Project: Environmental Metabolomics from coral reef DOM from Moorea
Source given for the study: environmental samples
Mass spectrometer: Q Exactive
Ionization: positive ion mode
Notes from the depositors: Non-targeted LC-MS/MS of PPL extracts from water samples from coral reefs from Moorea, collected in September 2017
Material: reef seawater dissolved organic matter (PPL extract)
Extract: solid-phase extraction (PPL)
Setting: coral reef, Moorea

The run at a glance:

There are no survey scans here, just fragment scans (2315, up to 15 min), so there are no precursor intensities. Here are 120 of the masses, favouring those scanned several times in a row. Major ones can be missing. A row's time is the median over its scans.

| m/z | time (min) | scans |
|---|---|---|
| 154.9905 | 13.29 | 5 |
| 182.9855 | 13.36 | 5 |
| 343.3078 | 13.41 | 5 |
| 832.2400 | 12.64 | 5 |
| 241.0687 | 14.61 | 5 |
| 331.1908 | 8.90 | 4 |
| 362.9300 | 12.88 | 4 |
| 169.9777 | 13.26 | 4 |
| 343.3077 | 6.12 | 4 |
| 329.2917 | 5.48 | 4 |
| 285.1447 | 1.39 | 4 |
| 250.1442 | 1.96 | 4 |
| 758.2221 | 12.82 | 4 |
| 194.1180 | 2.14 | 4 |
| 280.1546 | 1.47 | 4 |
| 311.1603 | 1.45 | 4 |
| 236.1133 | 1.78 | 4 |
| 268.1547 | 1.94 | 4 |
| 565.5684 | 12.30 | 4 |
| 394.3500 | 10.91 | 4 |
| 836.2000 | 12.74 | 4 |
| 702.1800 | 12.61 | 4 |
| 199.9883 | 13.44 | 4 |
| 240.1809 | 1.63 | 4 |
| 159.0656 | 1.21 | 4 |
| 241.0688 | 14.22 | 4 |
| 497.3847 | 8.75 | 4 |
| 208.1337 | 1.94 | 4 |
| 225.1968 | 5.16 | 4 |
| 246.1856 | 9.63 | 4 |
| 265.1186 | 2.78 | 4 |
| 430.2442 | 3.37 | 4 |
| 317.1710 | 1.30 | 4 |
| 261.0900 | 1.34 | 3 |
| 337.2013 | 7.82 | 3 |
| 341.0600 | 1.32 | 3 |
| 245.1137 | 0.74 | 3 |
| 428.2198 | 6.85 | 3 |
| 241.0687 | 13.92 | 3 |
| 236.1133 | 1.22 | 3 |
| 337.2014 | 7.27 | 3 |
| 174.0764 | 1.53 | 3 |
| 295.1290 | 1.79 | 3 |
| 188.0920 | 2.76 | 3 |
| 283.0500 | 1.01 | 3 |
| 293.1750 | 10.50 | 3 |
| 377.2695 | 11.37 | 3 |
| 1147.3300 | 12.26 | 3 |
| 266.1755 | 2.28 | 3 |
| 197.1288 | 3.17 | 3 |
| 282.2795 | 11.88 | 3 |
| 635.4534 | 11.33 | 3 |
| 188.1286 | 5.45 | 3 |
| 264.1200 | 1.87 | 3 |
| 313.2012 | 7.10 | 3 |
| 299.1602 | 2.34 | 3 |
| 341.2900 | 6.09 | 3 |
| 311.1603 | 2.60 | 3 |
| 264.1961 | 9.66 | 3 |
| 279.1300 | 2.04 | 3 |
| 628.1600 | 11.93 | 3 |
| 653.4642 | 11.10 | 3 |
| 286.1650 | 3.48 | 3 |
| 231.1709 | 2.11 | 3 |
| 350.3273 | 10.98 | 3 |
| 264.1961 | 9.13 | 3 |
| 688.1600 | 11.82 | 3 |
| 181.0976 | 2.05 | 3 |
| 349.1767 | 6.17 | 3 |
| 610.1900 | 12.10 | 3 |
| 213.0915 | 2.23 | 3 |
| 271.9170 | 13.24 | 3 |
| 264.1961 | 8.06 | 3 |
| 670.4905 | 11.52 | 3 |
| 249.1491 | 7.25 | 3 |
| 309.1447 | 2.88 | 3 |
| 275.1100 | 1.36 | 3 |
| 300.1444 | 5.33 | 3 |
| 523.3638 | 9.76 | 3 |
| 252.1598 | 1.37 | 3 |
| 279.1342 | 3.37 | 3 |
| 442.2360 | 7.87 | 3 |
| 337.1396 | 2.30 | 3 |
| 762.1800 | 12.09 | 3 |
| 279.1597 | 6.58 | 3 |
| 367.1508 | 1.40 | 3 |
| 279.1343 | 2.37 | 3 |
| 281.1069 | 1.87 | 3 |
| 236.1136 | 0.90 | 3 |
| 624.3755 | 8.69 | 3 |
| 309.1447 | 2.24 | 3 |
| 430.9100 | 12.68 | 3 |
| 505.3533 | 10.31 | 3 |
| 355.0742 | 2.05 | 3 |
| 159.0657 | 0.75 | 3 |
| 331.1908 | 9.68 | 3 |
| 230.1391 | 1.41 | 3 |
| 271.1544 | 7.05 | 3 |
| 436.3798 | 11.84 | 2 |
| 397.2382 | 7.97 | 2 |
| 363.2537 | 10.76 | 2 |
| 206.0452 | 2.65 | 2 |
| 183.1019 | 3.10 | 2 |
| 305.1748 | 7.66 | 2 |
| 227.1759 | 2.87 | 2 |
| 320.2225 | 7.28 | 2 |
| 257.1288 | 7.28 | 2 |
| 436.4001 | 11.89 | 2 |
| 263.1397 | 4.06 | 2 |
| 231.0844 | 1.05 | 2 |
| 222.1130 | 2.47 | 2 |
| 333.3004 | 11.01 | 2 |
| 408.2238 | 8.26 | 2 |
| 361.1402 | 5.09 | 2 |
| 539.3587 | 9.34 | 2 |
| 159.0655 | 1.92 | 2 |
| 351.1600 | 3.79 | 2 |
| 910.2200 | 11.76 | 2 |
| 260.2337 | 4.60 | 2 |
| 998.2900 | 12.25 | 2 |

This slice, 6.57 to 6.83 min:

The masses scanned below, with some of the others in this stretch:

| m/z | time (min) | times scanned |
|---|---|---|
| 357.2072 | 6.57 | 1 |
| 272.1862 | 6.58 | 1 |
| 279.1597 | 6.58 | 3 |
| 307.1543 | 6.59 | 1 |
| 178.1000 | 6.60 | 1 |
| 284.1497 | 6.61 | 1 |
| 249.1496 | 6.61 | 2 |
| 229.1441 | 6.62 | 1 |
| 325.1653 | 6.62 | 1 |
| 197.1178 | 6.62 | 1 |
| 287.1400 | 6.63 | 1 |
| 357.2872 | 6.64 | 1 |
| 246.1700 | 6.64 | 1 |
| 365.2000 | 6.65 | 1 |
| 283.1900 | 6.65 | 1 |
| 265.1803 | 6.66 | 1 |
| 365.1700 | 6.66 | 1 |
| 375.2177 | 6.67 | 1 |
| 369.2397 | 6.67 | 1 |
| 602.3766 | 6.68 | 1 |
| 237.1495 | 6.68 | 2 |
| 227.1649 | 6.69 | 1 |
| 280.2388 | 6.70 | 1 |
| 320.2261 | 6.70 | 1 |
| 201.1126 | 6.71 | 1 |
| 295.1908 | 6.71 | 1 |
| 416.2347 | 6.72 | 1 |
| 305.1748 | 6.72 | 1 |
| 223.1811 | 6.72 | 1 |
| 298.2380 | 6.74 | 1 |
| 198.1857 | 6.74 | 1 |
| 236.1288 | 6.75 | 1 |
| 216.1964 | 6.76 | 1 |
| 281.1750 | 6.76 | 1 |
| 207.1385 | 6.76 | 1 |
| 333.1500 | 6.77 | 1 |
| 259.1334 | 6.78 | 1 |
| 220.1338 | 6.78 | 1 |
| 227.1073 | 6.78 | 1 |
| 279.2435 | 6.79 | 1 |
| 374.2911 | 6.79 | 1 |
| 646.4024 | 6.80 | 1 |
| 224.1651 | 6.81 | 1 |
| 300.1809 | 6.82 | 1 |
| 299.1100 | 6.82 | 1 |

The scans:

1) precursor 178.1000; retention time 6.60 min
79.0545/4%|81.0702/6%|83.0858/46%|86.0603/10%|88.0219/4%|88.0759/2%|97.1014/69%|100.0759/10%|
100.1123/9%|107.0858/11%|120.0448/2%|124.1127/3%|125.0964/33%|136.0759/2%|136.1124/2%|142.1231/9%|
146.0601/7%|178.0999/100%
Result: Tentatively 8-chlorooctanamide, NC(=O)CCCCCCCCl (C8H16ClNO, [M+H]+).
Ranked candidates for C8H16ClNO [M+H]+: 8-chlorooctanamide, NC(=O)CCCCCCCCl 0.64; not listed 0.36
Assigned peaks: 79.0545 C6H7+; 81.0702 C6H9+; 83.0858 C6H11+; 86.0603 C4H8NO+; 97.1014 C7H13+; 100.0759 C5H10NO+; 100.1123 C6H14N+; 142.1231 C8H16NO+; 178.0999 precursor

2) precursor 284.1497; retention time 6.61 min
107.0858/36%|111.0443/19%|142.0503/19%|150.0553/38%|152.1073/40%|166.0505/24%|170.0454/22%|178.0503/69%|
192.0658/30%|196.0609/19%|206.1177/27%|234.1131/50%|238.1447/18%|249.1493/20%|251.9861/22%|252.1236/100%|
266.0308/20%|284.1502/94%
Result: Composition C14H22NO5+; not identified further.
Assigned peaks: 107.0858 C8H11+; 111.0443 C6H7O2+; 142.0503 C6H8NO3+; 150.0553 C8H8NO2+; 152.1073 C9H14NO+; 166.0505 C8H8NO3+; 170.0454 C7H8NO4+; 196.0609 C9H10NO4+; 206.1177 C12H16NO2+; 234.1131 C13H16NO3+; 238.1447 C13H20NO3+; 252.1236 C13H18NO4+; 284.1502 precursor

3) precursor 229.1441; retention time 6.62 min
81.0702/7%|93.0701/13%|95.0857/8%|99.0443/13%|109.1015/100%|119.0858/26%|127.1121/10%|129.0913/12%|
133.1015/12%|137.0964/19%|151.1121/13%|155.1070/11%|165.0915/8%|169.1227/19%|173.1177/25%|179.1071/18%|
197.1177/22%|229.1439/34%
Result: Likely formula C12H20O4 ([M+H]+, ion C12H21O4+).
Assigned peaks: 81.0702 C6H9+; 93.0701 C7H9+; 95.0857 C7H11+; 99.0443 C5H7O2+; 109.1015 C8H13+; 119.0858 C9H11+; 127.1121 C8H15O+; 129.0913 C7H13O2+; 133.1015 C10H13+; 137.0964 C9H13O+; 151.1121 C10H15O+; 155.1070 C9H15O2+; 165.0915 C10H13O2+; 169.1227 C10H17O2+; 173.1177 C9H17O3+; 179.1071 C11H15O2+; 197.1177 C11H17O3+; 229.1439 precursor

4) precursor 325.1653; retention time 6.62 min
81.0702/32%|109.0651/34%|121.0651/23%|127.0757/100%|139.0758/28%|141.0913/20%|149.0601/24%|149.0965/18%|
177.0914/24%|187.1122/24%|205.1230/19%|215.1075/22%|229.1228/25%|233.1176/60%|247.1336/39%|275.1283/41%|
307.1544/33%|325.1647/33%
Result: Likely formula C17H24O6 ([M+H]+, ion C17H25O6+).
Assigned peaks: 81.0702 C6H9+; 109.0651 C7H9O+; 121.0651 C8H9O+; 127.0757 C7H11O2+; 139.0758 C8H11O2+; 141.0913 C8H13O2+; 149.0601 C9H9O2+; 149.0965 C10H13O+; 177.0914 C11H13O2+; 187.1122 C13H15O+; 205.1230 C13H17O2+; 215.1075 C14H15O2+; 229.1228 C15H17O2+; 233.1176 C14H17O3+; 247.1336 C15H19O3+; 275.1283 C16H19O4+; 307.1544 C17H23O5+; 325.1647 precursor

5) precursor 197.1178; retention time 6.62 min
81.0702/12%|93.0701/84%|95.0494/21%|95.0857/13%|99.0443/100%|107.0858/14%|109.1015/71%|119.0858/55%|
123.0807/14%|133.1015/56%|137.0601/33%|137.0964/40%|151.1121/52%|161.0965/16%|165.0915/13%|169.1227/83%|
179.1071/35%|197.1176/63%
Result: Composition C11H17O3+; not identified further.
Assigned peaks: 81.0702 C6H9+; 93.0701 C7H9+; 95.0494 C6H7O+; 95.0857 C7H11+; 99.0443 C5H7O2+; 107.0858 C8H11+; 109.1015 C8H13+; 119.0858 C9H11+; 123.0807 C8H11O+; 133.1015 C10H13+; 137.0601 C8H9O2+; 137.0964 C9H13O+; 151.1121 C10H15O+; 161.0965 C11H13O+; 165.0915 C10H13O2+; 169.1227 C10H17O2+; 179.1071 C11H15O2+; 197.1176 precursor

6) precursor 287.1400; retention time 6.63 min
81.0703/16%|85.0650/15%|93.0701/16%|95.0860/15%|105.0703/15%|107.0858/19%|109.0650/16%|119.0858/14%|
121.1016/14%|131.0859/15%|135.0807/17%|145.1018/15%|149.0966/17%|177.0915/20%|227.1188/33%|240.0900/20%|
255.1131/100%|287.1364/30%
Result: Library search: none. Formula candidates: C16H19N2O3+, score 0.54. The first would be C16H18N2O3 as [M+H]+. Assuming C16H19N2O3+: assigned ions: 255.1131 C15H15N2O2+, 227.1188 C14H15N2O+, 177.0915 C11H13O2+, 149.0966 C10H13O+, 145.1018 C11H13+, 135.0807 C9H11O+, 131.0859 C10H11+, 121.1016 C9H13+, 119.0858 C9H11+, 109.0650 C7H9O+, 107.0858 C8H11+, 105.0703 C8H9+, 95.0860 C7H11+, 93.0701 C7H9+, 85.0650 C5H9O+, 81.0703 C6H9+. Precursor loses CH4O to 255.1131, C2H4O2 to 227.1188.

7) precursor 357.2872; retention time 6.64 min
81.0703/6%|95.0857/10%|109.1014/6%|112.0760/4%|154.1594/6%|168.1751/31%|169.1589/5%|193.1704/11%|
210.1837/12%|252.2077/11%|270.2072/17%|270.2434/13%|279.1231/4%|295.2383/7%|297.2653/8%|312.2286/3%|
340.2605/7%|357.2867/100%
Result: Formula C18H36N4O3 ([M+H]+), rings plus double bonds: 3. No structure assigned.
Assigned peaks: 81.0703 C6H9+; 95.0857 C7H11+; 109.1014 C8H13+; 112.0760 C6H10NO+; 154.1594 C10H20N+; 168.1751 C11H22N+; 169.1589 C11H21O+; 193.1704 C12H21N2+; 252.2077 C14H26N3O+; 270.2072 C15H28NO3+; 270.2434 C16H32NO2+; 295.2383 C17H31N2O2+; 297.2653 C16H33N4O+; 312.2286 C16H30N3O3+; 340.2605 C18H34N3O3+; 357.2867 precursor

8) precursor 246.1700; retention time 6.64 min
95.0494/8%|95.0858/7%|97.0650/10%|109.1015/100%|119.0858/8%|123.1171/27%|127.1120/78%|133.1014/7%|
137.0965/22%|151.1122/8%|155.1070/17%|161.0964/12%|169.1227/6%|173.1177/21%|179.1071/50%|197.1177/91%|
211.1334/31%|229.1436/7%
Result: Comes out with scan 3, and together they fit one molecule, C12H20O4, as [M+H]+ there and [M+NH4]+ here. That would make the ion C12H24NO4+.
Assigned peaks: 95.0494 C6H7O+; 95.0858 C7H11+; 97.0650 C6H9O+; 109.1015 C8H13+; 119.0858 C9H11+; 123.1171 C9H15+; 127.1120 C8H15O+; 133.1014 C10H13+; 137.0965 C9H13O+; 151.1122 C10H15O+; 155.1070 C9H15O2+; 161.0964 C11H13O+; 169.1227 C10H17O2+; 173.1177 C9H17O3+; 179.1071 C11H15O2+; 197.1177 C11H17O3+; 211.1334 C12H19O3+; 229.1436 C12H21O4+

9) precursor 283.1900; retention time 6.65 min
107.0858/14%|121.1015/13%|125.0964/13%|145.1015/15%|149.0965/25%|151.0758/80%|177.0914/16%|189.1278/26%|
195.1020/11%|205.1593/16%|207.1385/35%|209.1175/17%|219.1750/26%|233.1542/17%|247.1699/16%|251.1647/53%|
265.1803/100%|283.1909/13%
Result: Likely formula C16H26O4 ([M+H]+, ion C16H27O4+).
Assigned peaks: 107.0858 C8H11+; 121.1015 C9H13+; 125.0964 C8H13O+; 145.1015 C11H13+; 149.0965 C10H13O+; 151.0758 C9H11O2+; 189.1278 C13H17O+; 195.1020 C11H15O3+; 205.1593 C14H21O+; 207.1385 C13H19O2+; 209.1175 C12H17O3+; 219.1750 C15H23O+; 233.1542 C15H21O2+; 247.1699 C16H23O2+; 251.1647 C15H23O3+; 265.1803 C16H25O3+; 283.1909 precursor

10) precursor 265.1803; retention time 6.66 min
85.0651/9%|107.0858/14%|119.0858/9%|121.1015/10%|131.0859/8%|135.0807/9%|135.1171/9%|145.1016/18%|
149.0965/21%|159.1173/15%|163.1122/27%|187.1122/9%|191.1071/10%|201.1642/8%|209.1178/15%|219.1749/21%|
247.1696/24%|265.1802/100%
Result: Composition C16H25O3+; not identified further.
Assigned peaks: 85.0651 C5H9O+; 107.0858 C8H11+; 119.0858 C9H11+; 121.1015 C9H13+; 131.0859 C10H11+; 135.0807 C9H11O+; 135.1171 C10H15+; 145.1016 C11H13+; 149.0965 C10H13O+; 159.1173 C12H15+; 163.1122 C11H15O+; 187.1122 C13H15O+; 191.1071 C12H15O2+; 201.1642 C15H21+; 209.1178 C12H17O3+; 219.1749 C15H23O+; 247.1696 C16H23O2+; 265.1802 precursor

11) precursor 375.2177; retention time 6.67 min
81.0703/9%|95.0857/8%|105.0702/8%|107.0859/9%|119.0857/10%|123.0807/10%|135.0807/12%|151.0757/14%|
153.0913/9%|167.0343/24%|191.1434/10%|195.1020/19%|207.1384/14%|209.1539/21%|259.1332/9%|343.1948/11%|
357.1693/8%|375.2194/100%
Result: Composition C22H31O5+; not identified further.
Assigned peaks: 81.0703 C6H9+; 95.0857 C7H11+; 105.0702 C8H9+; 107.0859 C8H11+; 119.0857 C9H11+; 123.0807 C8H11O+; 135.0807 C9H11O+; 151.0757 C9H11O2+; 153.0913 C9H13O2+; 167.0343 C8H7O4+; 191.1434 C13H19O+; 195.1020 C11H15O3+; 207.1384 C13H19O2+; 209.1539 C13H21O2+; 259.1332 C16H19O3+; 375.2194 precursor

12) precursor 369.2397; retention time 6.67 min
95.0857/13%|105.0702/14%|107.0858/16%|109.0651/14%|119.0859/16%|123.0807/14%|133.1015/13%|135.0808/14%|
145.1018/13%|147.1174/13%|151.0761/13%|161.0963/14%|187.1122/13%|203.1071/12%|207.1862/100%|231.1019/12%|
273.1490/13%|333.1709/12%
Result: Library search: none. Formula candidates: C19H33N2O5+, score 0.18. Precursor loses C6H10O5 to 207.1862. Low-mass fragments fit 147.1174 C11H15+, 145.1018 C11H13+, 135.0808 C9H11O+, 133.1015 C10H13+, 123.0807 C8H11O+, 119.0859 C9H11+, 109.0651 C7H9O+, 107.0858 C8H11+, 105.0702 C8H9+, 95.0857 C7H11+.

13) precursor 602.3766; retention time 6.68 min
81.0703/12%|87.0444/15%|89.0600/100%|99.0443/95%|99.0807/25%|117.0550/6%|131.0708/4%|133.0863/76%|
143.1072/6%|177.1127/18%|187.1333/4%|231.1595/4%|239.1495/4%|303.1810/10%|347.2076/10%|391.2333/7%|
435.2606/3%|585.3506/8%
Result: Likely formula C27H52O13 ([M+NH4]+, ion C27H56NO13+).
Assigned peaks: 81.0703 C6H9+; 87.0444 C4H7O2+; 89.0600 C4H9O2+; 99.0443 C5H7O2+; 99.0807 C6H11O+; 117.0550 C5H9O3+; 131.0708 C6H11O3+; 133.0863 C6H13O3+; 143.1072 C8H15O2+; 177.1127 C8H17O4+; 187.1333 C10H19O3+; 303.1810 C15H27O6+; 585.3506 C27H53O13+

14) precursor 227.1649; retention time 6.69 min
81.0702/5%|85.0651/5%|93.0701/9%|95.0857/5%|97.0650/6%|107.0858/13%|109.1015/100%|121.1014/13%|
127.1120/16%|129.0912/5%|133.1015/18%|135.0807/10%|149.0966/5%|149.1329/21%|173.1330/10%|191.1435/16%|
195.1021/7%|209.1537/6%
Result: Likely formula C13H22O3 ([M+H]+, ion C13H23O3+).
Assigned peaks: 81.0702 C6H9+; 85.0651 C5H9O+; 93.0701 C7H9+; 95.0857 C7H11+; 97.0650 C6H9O+; 107.0858 C8H11+; 109.1015 C8H13+; 121.1014 C9H13+; 127.1120 C8H15O+; 129.0912 C7H13O2+; 133.1015 C10H13+; 149.0966 C10H13O+; 149.1329 C11H17+; 173.1330 C13H17+; 191.1435 C13H19O+; 209.1537 C13H21O2+

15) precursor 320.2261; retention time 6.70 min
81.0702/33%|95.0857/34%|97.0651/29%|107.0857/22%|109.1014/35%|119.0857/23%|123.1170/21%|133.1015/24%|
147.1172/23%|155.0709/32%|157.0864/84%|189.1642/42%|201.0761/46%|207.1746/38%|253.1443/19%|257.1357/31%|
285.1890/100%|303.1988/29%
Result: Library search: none. No confident formula. Precursor loses NH3 to 303.1988, H2O + NH3 to 285.1890. Low-mass fragments fit 119.0857 C9H11+, 109.1014 C8H13+, 107.0857 C8H11+, 97.0651 C6H9O+, 95.0857 C7H11+, 81.0702 C6H9+.

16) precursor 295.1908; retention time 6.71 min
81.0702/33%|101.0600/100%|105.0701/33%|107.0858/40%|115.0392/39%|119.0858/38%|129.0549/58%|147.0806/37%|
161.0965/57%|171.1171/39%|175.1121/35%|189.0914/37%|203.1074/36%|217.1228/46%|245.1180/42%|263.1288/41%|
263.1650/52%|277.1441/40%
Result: Likely formula C17H26O4 ([M+H]+, ion C17H27O4+).
Assigned peaks: 81.0702 C6H9+; 101.0600 C5H9O2+; 105.0701 C8H9+; 107.0858 C8H11+; 115.0392 C5H7O3+; 119.0858 C9H11+; 129.0549 C6H9O3+; 147.0806 C10H11O+; 161.0965 C11H13O+; 175.1121 C12H15O+; 217.1228 C14H17O2+; 263.1650 C16H23O3+

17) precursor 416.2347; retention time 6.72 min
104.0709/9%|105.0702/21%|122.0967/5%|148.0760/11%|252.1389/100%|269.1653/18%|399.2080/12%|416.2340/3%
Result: Likely formula C26H29N3O2 ([M+H]+, ion C26H30N3O2+).
Ranked candidates for C26H29N3O2 [M+H]+: Molleurea A, O=C(NCCc1ccccc1)NCCc1ccccc1C(=O)NCCc1ccccc1 0.46; NCCc1ccccc1C(=O)NCCc1ccccc1C(=O)NCCc1ccccc1 (in silico) 0.03; NCc1ccccc1CC(=O)NCCc1ccccc1C(=O)NCCc1ccccc1 (in silico) 0.03; not listed 0.48
Assigned peaks: 104.0709 C4H10NO2+; 105.0702 C8H9+; 122.0967 C8H12N+; 148.0760 C9H10NO+; 252.1389 C17H18NO+; 269.1653 C17H21N2O+; 399.2080 C26H27N2O2+; 416.2340 precursor

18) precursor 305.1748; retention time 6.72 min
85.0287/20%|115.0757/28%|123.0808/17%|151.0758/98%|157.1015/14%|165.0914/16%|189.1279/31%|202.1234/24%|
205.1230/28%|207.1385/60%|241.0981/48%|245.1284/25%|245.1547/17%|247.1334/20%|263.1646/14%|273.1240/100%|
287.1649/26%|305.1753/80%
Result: Composition C18H25O4+; not identified further.
Assigned peaks: 85.0287 C4H5O2+; 115.0757 C6H11O2+; 123.0808 C8H11O+; 151.0758 C9H11O2+; 157.1015 C12H13+; 165.0914 C10H13O2+; 189.1279 C13H17O+; 205.1230 C13H17O2+; 207.1385 C13H19O2+; 245.1547 C16H21O2+; 247.1334 C15H19O3+; 263.1646 C16H23O3+; 287.1649 C18H23O3+; 305.1753 precursor

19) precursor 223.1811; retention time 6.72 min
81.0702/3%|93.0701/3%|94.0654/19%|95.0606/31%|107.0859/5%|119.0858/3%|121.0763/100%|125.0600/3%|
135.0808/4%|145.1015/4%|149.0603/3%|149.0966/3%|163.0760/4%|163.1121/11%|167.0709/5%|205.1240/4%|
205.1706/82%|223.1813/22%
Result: Likely formula C13H22N2O ([M+H]+, ion C13H23N2O+).
Assigned peaks: 94.0654 C6H8N+; 95.0606 C5H7N2+; 107.0859 C8H11+; 121.0763 C7H9N2+; 145.1015 C11H13+; 163.1121 C11H15O+; 205.1706 C13H21N2+; 223.1813 precursor

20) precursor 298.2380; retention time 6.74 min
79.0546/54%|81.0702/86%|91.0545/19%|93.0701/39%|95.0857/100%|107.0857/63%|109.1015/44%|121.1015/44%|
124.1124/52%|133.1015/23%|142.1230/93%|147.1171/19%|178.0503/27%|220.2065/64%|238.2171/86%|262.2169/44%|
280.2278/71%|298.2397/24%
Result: Composition C17H32NO3+; not identified further.
Assigned peaks: 79.0546 C6H7+; 81.0702 C6H9+; 91.0545 C7H7+; 93.0701 C7H9+; 95.0857 C7H11+; 107.0857 C8H11+; 109.1015 C8H13+; 121.1015 C9H13+; 124.1124 C8H14N+; 133.1015 C10H13+; 142.1230 C8H16NO+; 147.1171 C11H15+; 220.2065 C15H26N+; 238.2171 C15H28NO+; 262.2169 C17H28NO+; 280.2278 C17H30NO2+; 298.2397 precursor

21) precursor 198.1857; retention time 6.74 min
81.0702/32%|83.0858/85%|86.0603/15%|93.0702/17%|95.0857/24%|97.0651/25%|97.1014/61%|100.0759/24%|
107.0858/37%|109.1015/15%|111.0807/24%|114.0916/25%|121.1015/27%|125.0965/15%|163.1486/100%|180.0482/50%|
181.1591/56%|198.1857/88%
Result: Composition C12H24NO+; not identified further.
Assigned peaks: 81.0702 C6H9+; 83.0858 C6H11+; 86.0603 C4H8NO+; 93.0702 C7H9+; 95.0857 C7H11+; 97.0651 C6H9O+; 97.1014 C7H13+; 100.0759 C5H10NO+; 107.0858 C8H11+; 109.1015 C8H13+; 111.0807 C7H11O+; 114.0916 C6H12NO+; 121.1015 C9H13+; 125.0965 C8H13O+; 163.1486 C12H19+; 181.1591 C12H21O+; 198.1857 precursor

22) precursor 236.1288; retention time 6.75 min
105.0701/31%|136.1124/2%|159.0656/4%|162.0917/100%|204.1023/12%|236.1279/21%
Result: Likely methyl 3-[methyl(2-phenylethyl)amino]-3-oxopropanoate, COC(=O)CC(=O)N(C)CCc1ccccc1 (C13H17NO3, [M+H]+).
Ranked candidates for C13H17NO3 [M+H]+: methyl 3-[methyl(2-phenylethyl)amino]-3-oxopropanoate, COC(=O)CC(=O)N(C)CCc1ccccc1 0.76; not listed 0.24
Assigned peaks: 105.0701 C8H9+ from *CCc1ccccc1; 162.0917 C10H12NO+ from *C(=O)N(C)CCc1ccccc1; 204.1023 C12H14NO2+; 236.1279 precursor

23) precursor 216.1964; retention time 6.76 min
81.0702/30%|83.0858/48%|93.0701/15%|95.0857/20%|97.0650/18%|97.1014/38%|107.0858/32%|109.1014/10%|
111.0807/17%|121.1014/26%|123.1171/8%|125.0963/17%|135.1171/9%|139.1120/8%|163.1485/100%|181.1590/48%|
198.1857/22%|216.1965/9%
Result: Composition C12H26NO2+; not identified further.
Assigned peaks: 81.0702 C6H9+; 83.0858 C6H11+; 93.0701 C7H9+; 95.0857 C7H11+; 97.0650 C6H9O+; 97.1014 C7H13+; 107.0858 C8H11+; 109.1014 C8H13+; 111.0807 C7H11O+; 121.1014 C9H13+; 123.1171 C9H15+; 135.1171 C10H15+; 139.1120 C9H15O+; 163.1485 C12H19+; 181.1590 C12H21O+; 198.1857 C12H24NO+; 216.1965 precursor

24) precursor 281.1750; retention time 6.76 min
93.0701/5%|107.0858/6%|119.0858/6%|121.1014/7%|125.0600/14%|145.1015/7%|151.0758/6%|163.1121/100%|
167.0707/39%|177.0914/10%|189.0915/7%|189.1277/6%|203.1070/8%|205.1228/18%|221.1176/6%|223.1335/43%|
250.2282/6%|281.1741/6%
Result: Likely formula C16H24O4 ([M+H]+, ion C16H25O4+).
Assigned peaks: 93.0701 C7H9+; 107.0858 C8H11+; 119.0858 C9H11+; 121.1014 C9H13+; 125.0600 C7H9O2+; 145.1015 C11H13+; 151.0758 C9H11O2+; 163.1121 C11H15O+; 167.0707 C9H11O3+; 177.0914 C11H13O2+; 189.1277 C13H17O+; 203.1070 C13H15O2+; 205.1228 C13H17O2+; 221.1176 C13H17O3+; 223.1335 C13H19O3+; 281.1741 precursor

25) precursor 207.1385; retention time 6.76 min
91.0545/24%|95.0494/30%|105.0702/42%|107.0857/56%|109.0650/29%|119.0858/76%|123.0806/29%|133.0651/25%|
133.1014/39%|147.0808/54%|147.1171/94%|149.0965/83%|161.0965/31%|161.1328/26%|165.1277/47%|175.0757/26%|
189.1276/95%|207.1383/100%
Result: Composition C13H19O2+; not identified further.
Assigned peaks: 91.0545 C7H7+; 95.0494 C6H7O+; 105.0702 C8H9+; 107.0857 C8H11+; 109.0650 C7H9O+; 119.0858 C9H11+; 123.0806 C8H11O+; 133.0651 C9H9O+; 133.1014 C10H13+; 147.0808 C10H11O+; 147.1171 C11H15+; 149.0965 C10H13O+; 161.0965 C11H13O+; 161.1328 C12H17+; 165.1277 C11H17O+; 189.1276 C13H17O+; 207.1383 precursor

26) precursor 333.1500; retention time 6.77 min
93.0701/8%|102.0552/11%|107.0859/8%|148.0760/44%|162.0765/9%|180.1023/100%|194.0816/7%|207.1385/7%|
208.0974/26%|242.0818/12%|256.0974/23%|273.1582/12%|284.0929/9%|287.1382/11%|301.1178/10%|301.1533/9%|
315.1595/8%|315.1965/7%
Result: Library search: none. No confident formula. Low-mass fragments fit 162.0765 C6H12NO4+, 107.0859 C8H11+, 102.0552 C4H8NO2+, 93.0701 C7H9+.

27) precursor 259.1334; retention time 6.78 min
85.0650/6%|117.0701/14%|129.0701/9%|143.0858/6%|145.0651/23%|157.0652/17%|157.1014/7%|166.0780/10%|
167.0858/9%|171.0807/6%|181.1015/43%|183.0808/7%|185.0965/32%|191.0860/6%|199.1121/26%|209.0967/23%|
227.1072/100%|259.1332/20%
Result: Composition C16H19O3+; not identified further.
Assigned peaks: 85.0650 C5H9O+; 117.0701 C9H9+; 129.0701 C10H9+; 143.0858 C11H11+; 145.0651 C10H9O+; 157.0652 C11H9O+; 157.1014 C12H13+; 167.0858 C13H11+; 171.0807 C12H11O+; 181.1015 C14H13+; 183.0808 C13H11O+; 185.0965 C13H13O+; 191.0860 C15H11+; 199.1121 C14H15O+; 209.0967 C15H13O+; 227.1072 C15H15O2+; 259.1332 precursor

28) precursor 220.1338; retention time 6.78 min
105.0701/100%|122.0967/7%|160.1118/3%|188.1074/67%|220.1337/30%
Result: Likely formula C13H17NO2 ([M+H]+, ion C13H18NO2+).
Assigned peaks: 105.0701 C8H9+; 122.0967 C8H12N+; 188.1074 C12H14NO+; 220.1337 precursor

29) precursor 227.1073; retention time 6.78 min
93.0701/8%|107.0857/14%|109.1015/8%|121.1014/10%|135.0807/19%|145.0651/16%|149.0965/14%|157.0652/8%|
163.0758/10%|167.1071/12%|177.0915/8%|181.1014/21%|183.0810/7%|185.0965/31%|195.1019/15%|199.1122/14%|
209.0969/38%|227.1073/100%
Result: Composition C15H15O2+; not identified further.
Assigned peaks: 93.0701 C7H9+; 107.0857 C8H11+; 135.0807 C9H11O+; 145.0651 C10H9O+; 157.0652 C11H9O+; 163.0758 C10H11O2+; 177.0915 C11H13O2+; 181.1014 C14H13+; 183.0810 C13H11O+; 185.0965 C13H13O+; 199.1122 C14H15O+; 209.0969 C15H13O+; 227.1073 precursor

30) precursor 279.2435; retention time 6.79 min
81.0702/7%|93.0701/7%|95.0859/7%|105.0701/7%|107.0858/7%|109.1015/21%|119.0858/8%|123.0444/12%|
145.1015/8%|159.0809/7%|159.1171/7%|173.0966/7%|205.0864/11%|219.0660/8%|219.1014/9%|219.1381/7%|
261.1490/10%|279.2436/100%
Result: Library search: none. No confident formula. Low-mass fragments fit 119.0858 C9H11+, 109.1015 C8H13+, 107.0858 C8H11+, 105.0701 C8H9+, 95.0859 C7H11+, 93.0701 C7H9+, 81.0702 C6H9+.

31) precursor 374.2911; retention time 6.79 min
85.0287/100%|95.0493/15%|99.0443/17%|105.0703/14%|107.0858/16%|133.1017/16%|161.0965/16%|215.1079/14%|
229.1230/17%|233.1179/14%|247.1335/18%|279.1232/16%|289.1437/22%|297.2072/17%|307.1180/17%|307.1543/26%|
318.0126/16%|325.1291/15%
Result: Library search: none. Formula candidates: C20H40NO5+, score 0.28. Low-mass fragments fit 133.1017 C10H13+, 107.0858 C8H11+, 105.0703 C8H9+, 99.0443 C5H7O2+, 95.0493 C6H7O+, 85.0287 C4H5O2+.

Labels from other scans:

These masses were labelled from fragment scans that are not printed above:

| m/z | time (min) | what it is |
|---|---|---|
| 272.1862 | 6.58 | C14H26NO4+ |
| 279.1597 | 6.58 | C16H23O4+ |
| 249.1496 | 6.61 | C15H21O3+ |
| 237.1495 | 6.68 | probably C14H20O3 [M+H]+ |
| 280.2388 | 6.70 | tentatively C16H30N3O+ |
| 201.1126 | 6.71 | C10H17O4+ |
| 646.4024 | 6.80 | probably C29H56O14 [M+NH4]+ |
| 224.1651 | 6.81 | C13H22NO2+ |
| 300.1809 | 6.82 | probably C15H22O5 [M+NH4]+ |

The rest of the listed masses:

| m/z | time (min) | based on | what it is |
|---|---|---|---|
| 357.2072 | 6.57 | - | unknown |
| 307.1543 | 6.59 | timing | probably [M+H-H2O]+ of the molecule that gives 325.1653 (C17H24O6) |
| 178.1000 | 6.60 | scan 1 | tentatively 8-chlorooctanamide, C8H16ClNO [M+H]+ |
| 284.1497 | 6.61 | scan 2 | C14H22NO5+ |
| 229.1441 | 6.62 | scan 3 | probably C12H20O4 [M+H]+ |
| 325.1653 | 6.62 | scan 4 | probably C17H24O6 [M+H]+ |
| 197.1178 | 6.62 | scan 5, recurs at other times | C11H17O3+ (perhaps background, or a peak's tail) |
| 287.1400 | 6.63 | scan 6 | unknown |
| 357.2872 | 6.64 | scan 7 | probably C18H36N4O3 [M+H]+ |
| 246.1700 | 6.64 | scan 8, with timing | probably [M+NH4]+ of the molecule that gives 229.1441 (C12H20O4) |
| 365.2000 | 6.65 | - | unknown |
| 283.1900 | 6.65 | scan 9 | probably C16H26O4 [M+H]+ |
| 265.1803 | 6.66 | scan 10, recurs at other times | C16H25O3+ (perhaps background, or a peak's tail) |
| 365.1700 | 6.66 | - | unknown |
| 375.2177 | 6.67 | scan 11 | C22H31O5+ |
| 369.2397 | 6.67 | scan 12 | unknown |
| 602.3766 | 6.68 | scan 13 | probably C27H52O13 [M+NH4]+ |
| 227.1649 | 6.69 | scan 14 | probably C13H22O3 [M+H]+ |
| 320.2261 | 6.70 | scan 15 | unknown |
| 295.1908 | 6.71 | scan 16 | probably C17H26O4 [M+H]+ |
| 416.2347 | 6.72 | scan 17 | probably C26H29N3O2 [M+H]+ |
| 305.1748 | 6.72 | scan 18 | C18H25O4+ |
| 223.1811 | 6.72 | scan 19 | probably C13H22N2O [M+H]+ |
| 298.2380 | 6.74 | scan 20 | C17H32NO3+ |
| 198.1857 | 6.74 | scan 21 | C12H24NO+ |
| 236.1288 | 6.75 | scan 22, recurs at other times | likely methyl 3-[methyl(2-phenylethyl)amino]-3-oxopropanoate, C13H17NO3 [M+H]+ (perhaps background, or a peak's tail) |
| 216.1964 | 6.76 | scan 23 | C12H26NO2+ |
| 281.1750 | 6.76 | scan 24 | probably C16H24O4 [M+H]+ |
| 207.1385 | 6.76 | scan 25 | C13H19O2+ |
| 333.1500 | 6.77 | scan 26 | unknown |
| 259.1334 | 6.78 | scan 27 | C16H19O3+ |
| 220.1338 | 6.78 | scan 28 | probably C13H17NO2 [M+H]+ |
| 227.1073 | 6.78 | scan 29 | C15H15O2+ |
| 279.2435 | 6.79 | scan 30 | unknown |
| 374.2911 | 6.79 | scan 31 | unknown |
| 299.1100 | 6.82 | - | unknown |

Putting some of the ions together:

- At 6.62 min, 2 masses probably come from one molecule, C12H20O4: 229.1441 [M+H]+ and 246.1700 [M+NH4]+.
- At 6.62 min, 2 masses probably come from one molecule, C17H24O6: 325.1653 [M+H]+ and 307.1543 [M+H-H2O]+.